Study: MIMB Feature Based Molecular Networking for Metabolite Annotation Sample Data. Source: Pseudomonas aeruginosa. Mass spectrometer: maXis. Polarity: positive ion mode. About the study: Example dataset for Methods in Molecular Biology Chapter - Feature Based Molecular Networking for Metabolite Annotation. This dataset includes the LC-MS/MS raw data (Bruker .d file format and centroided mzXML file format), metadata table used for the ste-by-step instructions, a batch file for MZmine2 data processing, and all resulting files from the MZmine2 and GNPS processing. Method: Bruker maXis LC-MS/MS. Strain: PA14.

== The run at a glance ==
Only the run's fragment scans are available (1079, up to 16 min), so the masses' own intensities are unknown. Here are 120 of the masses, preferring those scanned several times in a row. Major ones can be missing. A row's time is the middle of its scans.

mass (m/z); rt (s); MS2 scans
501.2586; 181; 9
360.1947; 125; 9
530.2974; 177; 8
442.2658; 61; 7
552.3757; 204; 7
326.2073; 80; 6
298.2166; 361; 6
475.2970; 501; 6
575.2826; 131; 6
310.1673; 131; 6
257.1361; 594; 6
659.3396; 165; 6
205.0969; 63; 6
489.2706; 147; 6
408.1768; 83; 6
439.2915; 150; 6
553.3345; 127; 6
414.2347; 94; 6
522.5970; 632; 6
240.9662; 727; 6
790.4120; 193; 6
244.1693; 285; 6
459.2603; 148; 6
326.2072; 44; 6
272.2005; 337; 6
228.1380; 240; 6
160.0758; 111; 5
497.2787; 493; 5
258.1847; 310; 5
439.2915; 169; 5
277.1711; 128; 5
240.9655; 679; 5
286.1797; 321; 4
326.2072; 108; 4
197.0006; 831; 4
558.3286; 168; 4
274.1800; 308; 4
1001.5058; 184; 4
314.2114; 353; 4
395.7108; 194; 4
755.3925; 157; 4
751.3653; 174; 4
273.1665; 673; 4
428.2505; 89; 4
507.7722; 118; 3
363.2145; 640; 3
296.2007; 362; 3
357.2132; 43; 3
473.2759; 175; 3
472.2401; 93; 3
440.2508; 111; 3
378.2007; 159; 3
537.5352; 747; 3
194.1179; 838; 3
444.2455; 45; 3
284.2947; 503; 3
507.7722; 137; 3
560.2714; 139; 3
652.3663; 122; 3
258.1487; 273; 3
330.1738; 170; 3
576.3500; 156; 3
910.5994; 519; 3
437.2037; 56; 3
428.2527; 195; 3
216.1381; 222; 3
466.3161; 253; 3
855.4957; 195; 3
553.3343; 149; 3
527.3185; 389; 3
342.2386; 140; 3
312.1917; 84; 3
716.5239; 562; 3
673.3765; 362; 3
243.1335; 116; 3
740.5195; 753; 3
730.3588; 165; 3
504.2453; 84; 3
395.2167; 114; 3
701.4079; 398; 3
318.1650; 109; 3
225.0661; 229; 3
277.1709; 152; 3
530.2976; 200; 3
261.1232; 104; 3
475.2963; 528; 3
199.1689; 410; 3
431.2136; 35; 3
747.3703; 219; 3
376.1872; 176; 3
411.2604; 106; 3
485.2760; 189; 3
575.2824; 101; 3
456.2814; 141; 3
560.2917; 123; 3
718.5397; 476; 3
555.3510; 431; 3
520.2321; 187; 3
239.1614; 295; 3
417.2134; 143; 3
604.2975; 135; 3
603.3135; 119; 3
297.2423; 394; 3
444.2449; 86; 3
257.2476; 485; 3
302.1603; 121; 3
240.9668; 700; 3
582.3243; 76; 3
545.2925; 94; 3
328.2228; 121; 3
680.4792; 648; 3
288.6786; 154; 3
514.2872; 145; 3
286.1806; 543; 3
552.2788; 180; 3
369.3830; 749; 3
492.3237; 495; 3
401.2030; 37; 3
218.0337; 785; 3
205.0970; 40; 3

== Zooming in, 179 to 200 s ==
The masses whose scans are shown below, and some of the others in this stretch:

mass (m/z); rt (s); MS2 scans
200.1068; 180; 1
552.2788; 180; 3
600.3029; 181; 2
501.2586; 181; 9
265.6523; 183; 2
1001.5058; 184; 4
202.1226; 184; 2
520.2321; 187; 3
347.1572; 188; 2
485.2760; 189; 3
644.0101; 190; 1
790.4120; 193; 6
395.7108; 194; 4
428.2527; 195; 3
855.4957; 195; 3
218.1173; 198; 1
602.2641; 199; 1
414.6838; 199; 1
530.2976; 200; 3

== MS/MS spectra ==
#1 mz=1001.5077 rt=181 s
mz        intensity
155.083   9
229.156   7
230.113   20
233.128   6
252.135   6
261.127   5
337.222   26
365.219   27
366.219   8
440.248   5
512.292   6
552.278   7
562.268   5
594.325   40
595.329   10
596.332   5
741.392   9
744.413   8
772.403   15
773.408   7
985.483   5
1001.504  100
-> Tentatively CCC(C)C(NC(=O)C1CCCN1C(=O)CNC(=O)C1CCCN1C(=O)C(Cc1ccccc1)NC(=O)C1CCCN1C(=O)C(N)Cc1ccc(O)cc1)C(=O)N1CCCC1C(=O)NC(CC(N)=O)C(=O)O or a related isomer (C50H68N10O12, [M+H]+). Confidence 0.51. Likely class: Carboxylic acids and derivatives.
Chance of each structure for C50H68N10O12 [M+H]+: CCC(C)C(NC(=O)C1CCCN1C(=O)CNC(=O)C1CCCN1C(=O)C(Cc1ccccc1)NC(=O)C1CCCN1C(=O)C(N)Cc1ccc(O)cc1)C(=O)N1CCCC1C(=O)NC(CC(N)=O)C(=O)O 38% | none of these 62%

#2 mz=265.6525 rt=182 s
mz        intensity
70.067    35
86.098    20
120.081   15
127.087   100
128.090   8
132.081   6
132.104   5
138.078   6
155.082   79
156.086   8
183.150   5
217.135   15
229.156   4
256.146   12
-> Not annotated.

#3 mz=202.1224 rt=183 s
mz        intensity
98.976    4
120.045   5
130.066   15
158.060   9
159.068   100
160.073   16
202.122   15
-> [M+H]+ of C13H15NO, probably 2-butyl-1H-quinolin-4-one, CCCCc1cc(=O)c2ccccc2[nH]1. Confidence 0.75. Likely class: Quinolines and derivatives.
Chance of each structure for C13H15NO [M+H]+: 2-butyl-1H-quinolin-4-one, CCCCc1cc(=O)c2ccccc2[nH]1 75% | 2-(2-methylpropyl)-1H-quinolin-4-one, CC(C)Cc1cc(=O)c2ccccc2[nH]1 3% | none of these 22%

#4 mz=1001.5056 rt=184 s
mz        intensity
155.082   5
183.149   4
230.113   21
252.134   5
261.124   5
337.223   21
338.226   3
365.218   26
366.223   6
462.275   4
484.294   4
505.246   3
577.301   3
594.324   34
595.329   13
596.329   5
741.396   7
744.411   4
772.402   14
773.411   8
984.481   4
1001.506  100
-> Losses from the precursor: NH3 to 984.481. Tentatively CCC(C)C(NC(=O)C1CCCN1C(=O)CNC(=O)C1CCCN1C(=O)C(Cc1ccccc1)NC(=O)C1CCCN1C(=O)C(N)Cc1ccc(O)cc1)C(=O)N1CCCC1C(=O)NC(CC(N)=O)C(=O)O or a related isomer (C50H68N10O12, [M+H]+). Confidence 0.51.
Chance of each structure for C50H68N10O12 [M+H]+: CCC(C)C(NC(=O)C1CCCN1C(=O)CNC(=O)C1CCCN1C(=O)C(Cc1ccccc1)NC(=O)C1CCCN1C(=O)C(N)Cc1ccc(O)cc1)C(=O)N1CCCC1C(=O)NC(CC(N)=O)C(=O)O 38% | none of these 62%

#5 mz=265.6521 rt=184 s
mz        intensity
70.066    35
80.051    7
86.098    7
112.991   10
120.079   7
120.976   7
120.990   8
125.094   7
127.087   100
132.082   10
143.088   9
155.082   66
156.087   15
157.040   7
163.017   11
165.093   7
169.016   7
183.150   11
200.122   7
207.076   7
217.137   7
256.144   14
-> Unassigned.

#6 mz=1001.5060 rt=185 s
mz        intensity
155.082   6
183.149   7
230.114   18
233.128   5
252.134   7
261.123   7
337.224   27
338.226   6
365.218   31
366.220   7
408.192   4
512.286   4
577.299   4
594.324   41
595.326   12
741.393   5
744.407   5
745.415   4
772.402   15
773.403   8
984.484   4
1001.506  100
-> Tentatively CCC(C)C(NC(=O)C1CCCN1C(=O)CNC(=O)C1CCCN1C(=O)C(Cc1ccccc1)NC(=O)C1CCCN1C(=O)C(N)Cc1ccc(O)cc1)C(=O)N1CCCC1C(=O)NC(CC(N)=O)C(=O)O or a related isomer (C50H68N10O12, [M+H]+). Confidence 0.51. Likely class: Carboxylic acids and derivatives.
Chance of each structure for C50H68N10O12 [M+H]+: CCC(C)C(NC(=O)C1CCCN1C(=O)CNC(=O)C1CCCN1C(=O)C(Cc1ccccc1)NC(=O)C1CCCN1C(=O)C(N)Cc1ccc(O)cc1)C(=O)N1CCCC1C(=O)NC(CC(N)=O)C(=O)O 38% | none of these 62%

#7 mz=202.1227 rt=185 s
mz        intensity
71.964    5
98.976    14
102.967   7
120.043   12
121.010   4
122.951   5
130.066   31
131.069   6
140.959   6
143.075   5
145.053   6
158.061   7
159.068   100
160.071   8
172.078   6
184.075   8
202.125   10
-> Ion formula probably C13H16NO+. The call may need more than this one scan. Confidence 0.81.
Chance of each structure for C13H15NO [M+H]+: 2-butyl-1H-quinolin-4-one, CCCCc1cc(=O)c2ccccc2[nH]1 53% | 2-(2-methylpropyl)-1H-quinolin-4-one, CC(C)Cc1cc(=O)c2ccccc2[nH]1 3% | none of these 44%

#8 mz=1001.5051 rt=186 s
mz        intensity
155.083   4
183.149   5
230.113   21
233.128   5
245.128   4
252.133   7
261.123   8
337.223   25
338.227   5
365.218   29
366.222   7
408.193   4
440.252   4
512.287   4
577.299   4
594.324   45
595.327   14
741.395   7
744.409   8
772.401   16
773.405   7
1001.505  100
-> Tentatively CCC(C)C(NC(=O)C1CCCN1C(=O)CNC(=O)C1CCCN1C(=O)C(Cc1ccccc1)NC(=O)C1CCCN1C(=O)C(N)Cc1ccc(O)cc1)C(=O)N1CCCC1C(=O)NC(CC(N)=O)C(=O)O or a related isomer (C50H68N10O12, [M+H]+). Confidence 0.51. Likely class: Carboxylic acids and derivatives.
Chance of each structure for C50H68N10O12 [M+H]+: CCC(C)C(NC(=O)C1CCCN1C(=O)CNC(=O)C1CCCN1C(=O)C(Cc1ccccc1)NC(=O)C1CCCN1C(=O)C(N)Cc1ccc(O)cc1)C(=O)N1CCCC1C(=O)NC(CC(N)=O)C(=O)O 38% | none of these 62%

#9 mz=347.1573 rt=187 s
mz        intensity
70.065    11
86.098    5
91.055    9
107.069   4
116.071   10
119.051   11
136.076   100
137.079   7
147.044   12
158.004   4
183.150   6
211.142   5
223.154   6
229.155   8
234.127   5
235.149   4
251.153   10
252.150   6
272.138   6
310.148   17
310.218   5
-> Low-mass fragments fit 116.071 C5H10NO2+, 91.055 C7H7+, 70.065 C4H8N+.

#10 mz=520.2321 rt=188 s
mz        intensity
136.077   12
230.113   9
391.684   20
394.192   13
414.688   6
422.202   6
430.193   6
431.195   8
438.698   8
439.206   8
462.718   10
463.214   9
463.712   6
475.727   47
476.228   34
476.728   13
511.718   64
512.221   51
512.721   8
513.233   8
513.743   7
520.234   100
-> Low-mass fragments fit 136.077 C8H10NO+. Often a marker: 136.077 (tyrosine immonium); isomers are possible.

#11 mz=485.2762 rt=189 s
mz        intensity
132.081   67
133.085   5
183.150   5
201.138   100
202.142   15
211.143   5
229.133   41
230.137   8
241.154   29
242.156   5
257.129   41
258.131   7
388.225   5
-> C26H37N4O5+; most likely C26H36N4O5 as [M+H]+. No structure assigned. Confidence 0.94. Likely class: Carboxylic acids and derivatives.

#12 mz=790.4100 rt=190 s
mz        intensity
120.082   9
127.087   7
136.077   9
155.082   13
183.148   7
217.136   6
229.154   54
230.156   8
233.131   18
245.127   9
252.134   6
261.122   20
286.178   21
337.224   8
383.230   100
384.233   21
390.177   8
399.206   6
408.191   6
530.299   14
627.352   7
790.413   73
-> [M+H]+ of C41H55N7O9; probably CCC(C)C(NC(=O)C1CCCN1C(=O)CNC(=O)C1CCCN1C(=O)C(Cc1ccccc1)NC(=O)C1CCCN1C(=O)C(N)Cc1ccc(O)cc1)C(=O)O or a near isomer. Confidence 0.72.

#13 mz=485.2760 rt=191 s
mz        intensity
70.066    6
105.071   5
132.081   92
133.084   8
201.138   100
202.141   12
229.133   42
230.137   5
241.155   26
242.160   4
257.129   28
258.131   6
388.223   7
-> C26H37N4O5+; most likely C26H36N4O5 as [M+H]+. No structure assigned. Confidence 0.93. Likely class: Carboxylic acids and derivatives.

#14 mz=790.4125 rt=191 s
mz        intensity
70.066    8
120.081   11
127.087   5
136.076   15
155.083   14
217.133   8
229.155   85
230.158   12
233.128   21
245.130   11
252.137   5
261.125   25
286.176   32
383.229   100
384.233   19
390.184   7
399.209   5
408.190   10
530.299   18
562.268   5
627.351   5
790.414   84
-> [M+H]+ of C41H55N7O9; probably CCC(C)C(NC(=O)C1CCCN1C(=O)CNC(=O)C1CCCN1C(=O)C(Cc1ccccc1)NC(=O)C1CCCN1C(=O)C(N)Cc1ccc(O)cc1)C(=O)O or a near isomer. Confidence 0.73.

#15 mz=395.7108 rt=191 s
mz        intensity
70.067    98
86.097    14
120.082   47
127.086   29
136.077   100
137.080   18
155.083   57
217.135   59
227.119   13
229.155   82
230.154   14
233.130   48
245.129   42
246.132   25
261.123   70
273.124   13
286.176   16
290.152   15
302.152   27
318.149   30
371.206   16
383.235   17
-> Low-mass fragments fit 136.077 C8H10NO+, 120.082 C8H10N+, 86.097 C5H12N+. Often a marker: 136.077 (tyrosine immonium), 120.082 (phenylalanine immonium); isomers are possible.

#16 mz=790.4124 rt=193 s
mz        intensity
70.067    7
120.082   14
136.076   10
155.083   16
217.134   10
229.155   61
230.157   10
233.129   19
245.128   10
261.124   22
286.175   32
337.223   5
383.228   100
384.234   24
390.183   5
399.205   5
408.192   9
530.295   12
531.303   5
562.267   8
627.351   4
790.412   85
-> [M+H]+ of C41H55N7O9; probably CCC(C)C(NC(=O)C1CCCN1C(=O)CNC(=O)C1CCCN1C(=O)C(Cc1ccccc1)NC(=O)C1CCCN1C(=O)C(N)Cc1ccc(O)cc1)C(=O)O or a near isomer. Confidence 0.73.

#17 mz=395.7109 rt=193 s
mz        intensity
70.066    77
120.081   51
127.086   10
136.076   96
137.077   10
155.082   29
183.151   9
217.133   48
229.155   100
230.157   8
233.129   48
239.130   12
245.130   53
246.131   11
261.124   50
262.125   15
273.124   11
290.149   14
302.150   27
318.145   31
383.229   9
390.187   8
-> Low-mass fragments fit 120.081 C8H10N+. Often a marker: 120.081 (phenylalanine immonium); isomers are possible.

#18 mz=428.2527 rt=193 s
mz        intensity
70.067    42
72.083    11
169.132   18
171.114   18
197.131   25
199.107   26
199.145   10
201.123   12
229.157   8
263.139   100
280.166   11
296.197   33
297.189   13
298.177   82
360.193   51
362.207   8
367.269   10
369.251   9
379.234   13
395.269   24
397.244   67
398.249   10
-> Losses from the precursor: C5H8 to 360.193.

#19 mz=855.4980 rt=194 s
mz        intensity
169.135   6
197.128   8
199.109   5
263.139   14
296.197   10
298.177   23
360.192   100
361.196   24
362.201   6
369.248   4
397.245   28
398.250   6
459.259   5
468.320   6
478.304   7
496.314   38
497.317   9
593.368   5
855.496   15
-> Tentatively CC(C)C(NC(=O)C(NC(=O)C1CCCN1C(=O)C(N)C(C)O)C(C)C)C(=O)NC(C(=O)N1CCCC1C(=O)N1CCCC1C(=O)NC(Cc1ccccc1)C(=O)O)C(C)C or a related isomer (C43H66N8O10, [M+H]+). Confidence 0.61. Likely class: Polypeptides.

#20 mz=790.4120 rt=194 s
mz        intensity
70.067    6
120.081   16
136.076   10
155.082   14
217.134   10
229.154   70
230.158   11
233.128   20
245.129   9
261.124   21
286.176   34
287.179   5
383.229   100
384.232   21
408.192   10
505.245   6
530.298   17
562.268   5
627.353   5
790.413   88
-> [M+H]+ of C41H55N7O9; probably CCC(C)C(NC(=O)C1CCCN1C(=O)CNC(=O)C1CCCN1C(=O)C(Cc1ccccc1)NC(=O)C1CCCN1C(=O)C(N)Cc1ccc(O)cc1)C(=O)O or a near isomer. Confidence 0.73.

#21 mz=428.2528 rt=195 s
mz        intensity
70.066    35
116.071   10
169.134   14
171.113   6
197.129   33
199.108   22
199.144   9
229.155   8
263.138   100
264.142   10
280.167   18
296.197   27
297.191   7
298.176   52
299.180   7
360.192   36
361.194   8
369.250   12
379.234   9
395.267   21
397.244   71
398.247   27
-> Losses from the precursor: C5H8 to 360.192. Low-mass fragments fit 169.134 C9H17N2O+, 116.071 C5H10NO2+, 70.066 C4H8N+. Often a marker: 70.066 (proline immonium); isomers are possible.

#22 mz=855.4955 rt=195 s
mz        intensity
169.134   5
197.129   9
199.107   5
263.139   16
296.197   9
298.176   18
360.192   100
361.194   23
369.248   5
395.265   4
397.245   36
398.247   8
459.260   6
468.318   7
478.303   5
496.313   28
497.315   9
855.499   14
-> Tentatively CC(C)C(NC(=O)C(NC(=O)C1CCCN1C(=O)C(N)C(C)O)C(C)C)C(=O)NC(C(=O)N1CCCC1C(=O)N1CCCC1C(=O)NC(Cc1ccccc1)C(=O)O)C(C)C or a related isomer (C43H66N8O10, [M+H]+). Confidence 0.61. Likely class: Polypeptides.

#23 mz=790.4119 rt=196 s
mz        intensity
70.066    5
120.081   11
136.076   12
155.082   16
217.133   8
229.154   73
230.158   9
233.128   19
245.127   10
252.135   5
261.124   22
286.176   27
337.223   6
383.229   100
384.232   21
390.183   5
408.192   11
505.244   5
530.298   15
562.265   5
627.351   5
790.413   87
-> [M+H]+ of C41H55N7O9; probably CCC(C)C(NC(=O)C1CCCN1C(=O)CNC(=O)C1CCCN1C(=O)C(Cc1ccccc1)NC(=O)C1CCCN1C(=O)C(N)Cc1ccc(O)cc1)C(=O)O or a near isomer. Confidence 0.73.

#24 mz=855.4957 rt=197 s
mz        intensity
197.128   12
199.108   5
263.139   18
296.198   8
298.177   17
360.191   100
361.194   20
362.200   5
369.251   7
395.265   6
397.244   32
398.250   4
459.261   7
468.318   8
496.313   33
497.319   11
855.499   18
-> Tentatively CC(C)C(NC(=O)C(NC(=O)C1CCCN1C(=O)C(N)C(C)O)C(C)C)C(=O)NC(C(=O)N1CCCC1C(=O)N1CCCC1C(=O)NC(Cc1ccccc1)C(=O)O)C(C)C or a related isomer (C43H66N8O10, [M+H]+). Confidence 0.61. Likely class: Polypeptides.

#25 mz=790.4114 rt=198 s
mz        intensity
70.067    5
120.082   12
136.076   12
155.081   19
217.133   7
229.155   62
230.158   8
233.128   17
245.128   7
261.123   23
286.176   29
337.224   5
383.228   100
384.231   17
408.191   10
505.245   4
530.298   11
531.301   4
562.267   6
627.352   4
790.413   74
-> [M+H]+ of C41H55N7O9; probably CCC(C)C(NC(=O)C1CCCN1C(=O)CNC(=O)C1CCCN1C(=O)C(Cc1ccccc1)NC(=O)C1CCCN1C(=O)C(N)Cc1ccc(O)cc1)C(=O)O or a near isomer. Confidence 0.73.

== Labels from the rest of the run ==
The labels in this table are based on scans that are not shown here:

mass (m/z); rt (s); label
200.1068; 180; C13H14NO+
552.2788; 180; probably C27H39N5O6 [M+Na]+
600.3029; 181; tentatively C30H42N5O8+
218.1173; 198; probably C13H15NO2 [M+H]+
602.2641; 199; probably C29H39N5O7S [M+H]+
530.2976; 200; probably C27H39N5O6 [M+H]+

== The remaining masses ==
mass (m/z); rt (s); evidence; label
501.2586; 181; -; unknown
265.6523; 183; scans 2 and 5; unknown
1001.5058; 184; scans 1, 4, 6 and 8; tentatively CCC(C)C(NC(=O)C1CCCN1C(=O)CNC(=O)C1CCCN1C(=O)C(Cc1ccccc1)NC(=O)C1CCCN1C(=O)C(N)Cc1ccc(O)cc1)C(=O)N1CCCC1C(=O)NC(CC(N)=O)C(=O)O or an isomer, C50H68N10O12 [M+H]+
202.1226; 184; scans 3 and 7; likely 2-butyl-1H-quinolin-4-one, C13H15NO [M+H]+
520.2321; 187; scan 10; unknown
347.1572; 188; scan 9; unknown
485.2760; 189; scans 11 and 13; probably C26H36N4O5 [M+H]+
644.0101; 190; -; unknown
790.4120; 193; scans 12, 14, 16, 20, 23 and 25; likely CCC(C)C(NC(=O)C1CCCN1C(=O)CNC(=O)C1CCCN1C(=O)C(Cc1ccccc1)NC(=O)C1CCCN1C(=O)C(N)Cc1ccc(O)cc1)C(=O)O or an isomer, C41H55N7O9 [M+H]+
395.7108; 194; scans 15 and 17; unknown
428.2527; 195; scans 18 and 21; unknown
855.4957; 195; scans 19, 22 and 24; tentatively CC(C)C(NC(=O)C(NC(=O)C1CCCN1C(=O)C(N)C(C)O)C(C)C)C(=O)NC(C(=O)N1CCCC1C(=O)N1CCCC1C(=O)NC(Cc1ccccc1)C(=O)O)C(C)C or an isomer, C43H66N8O10 [M+H]+
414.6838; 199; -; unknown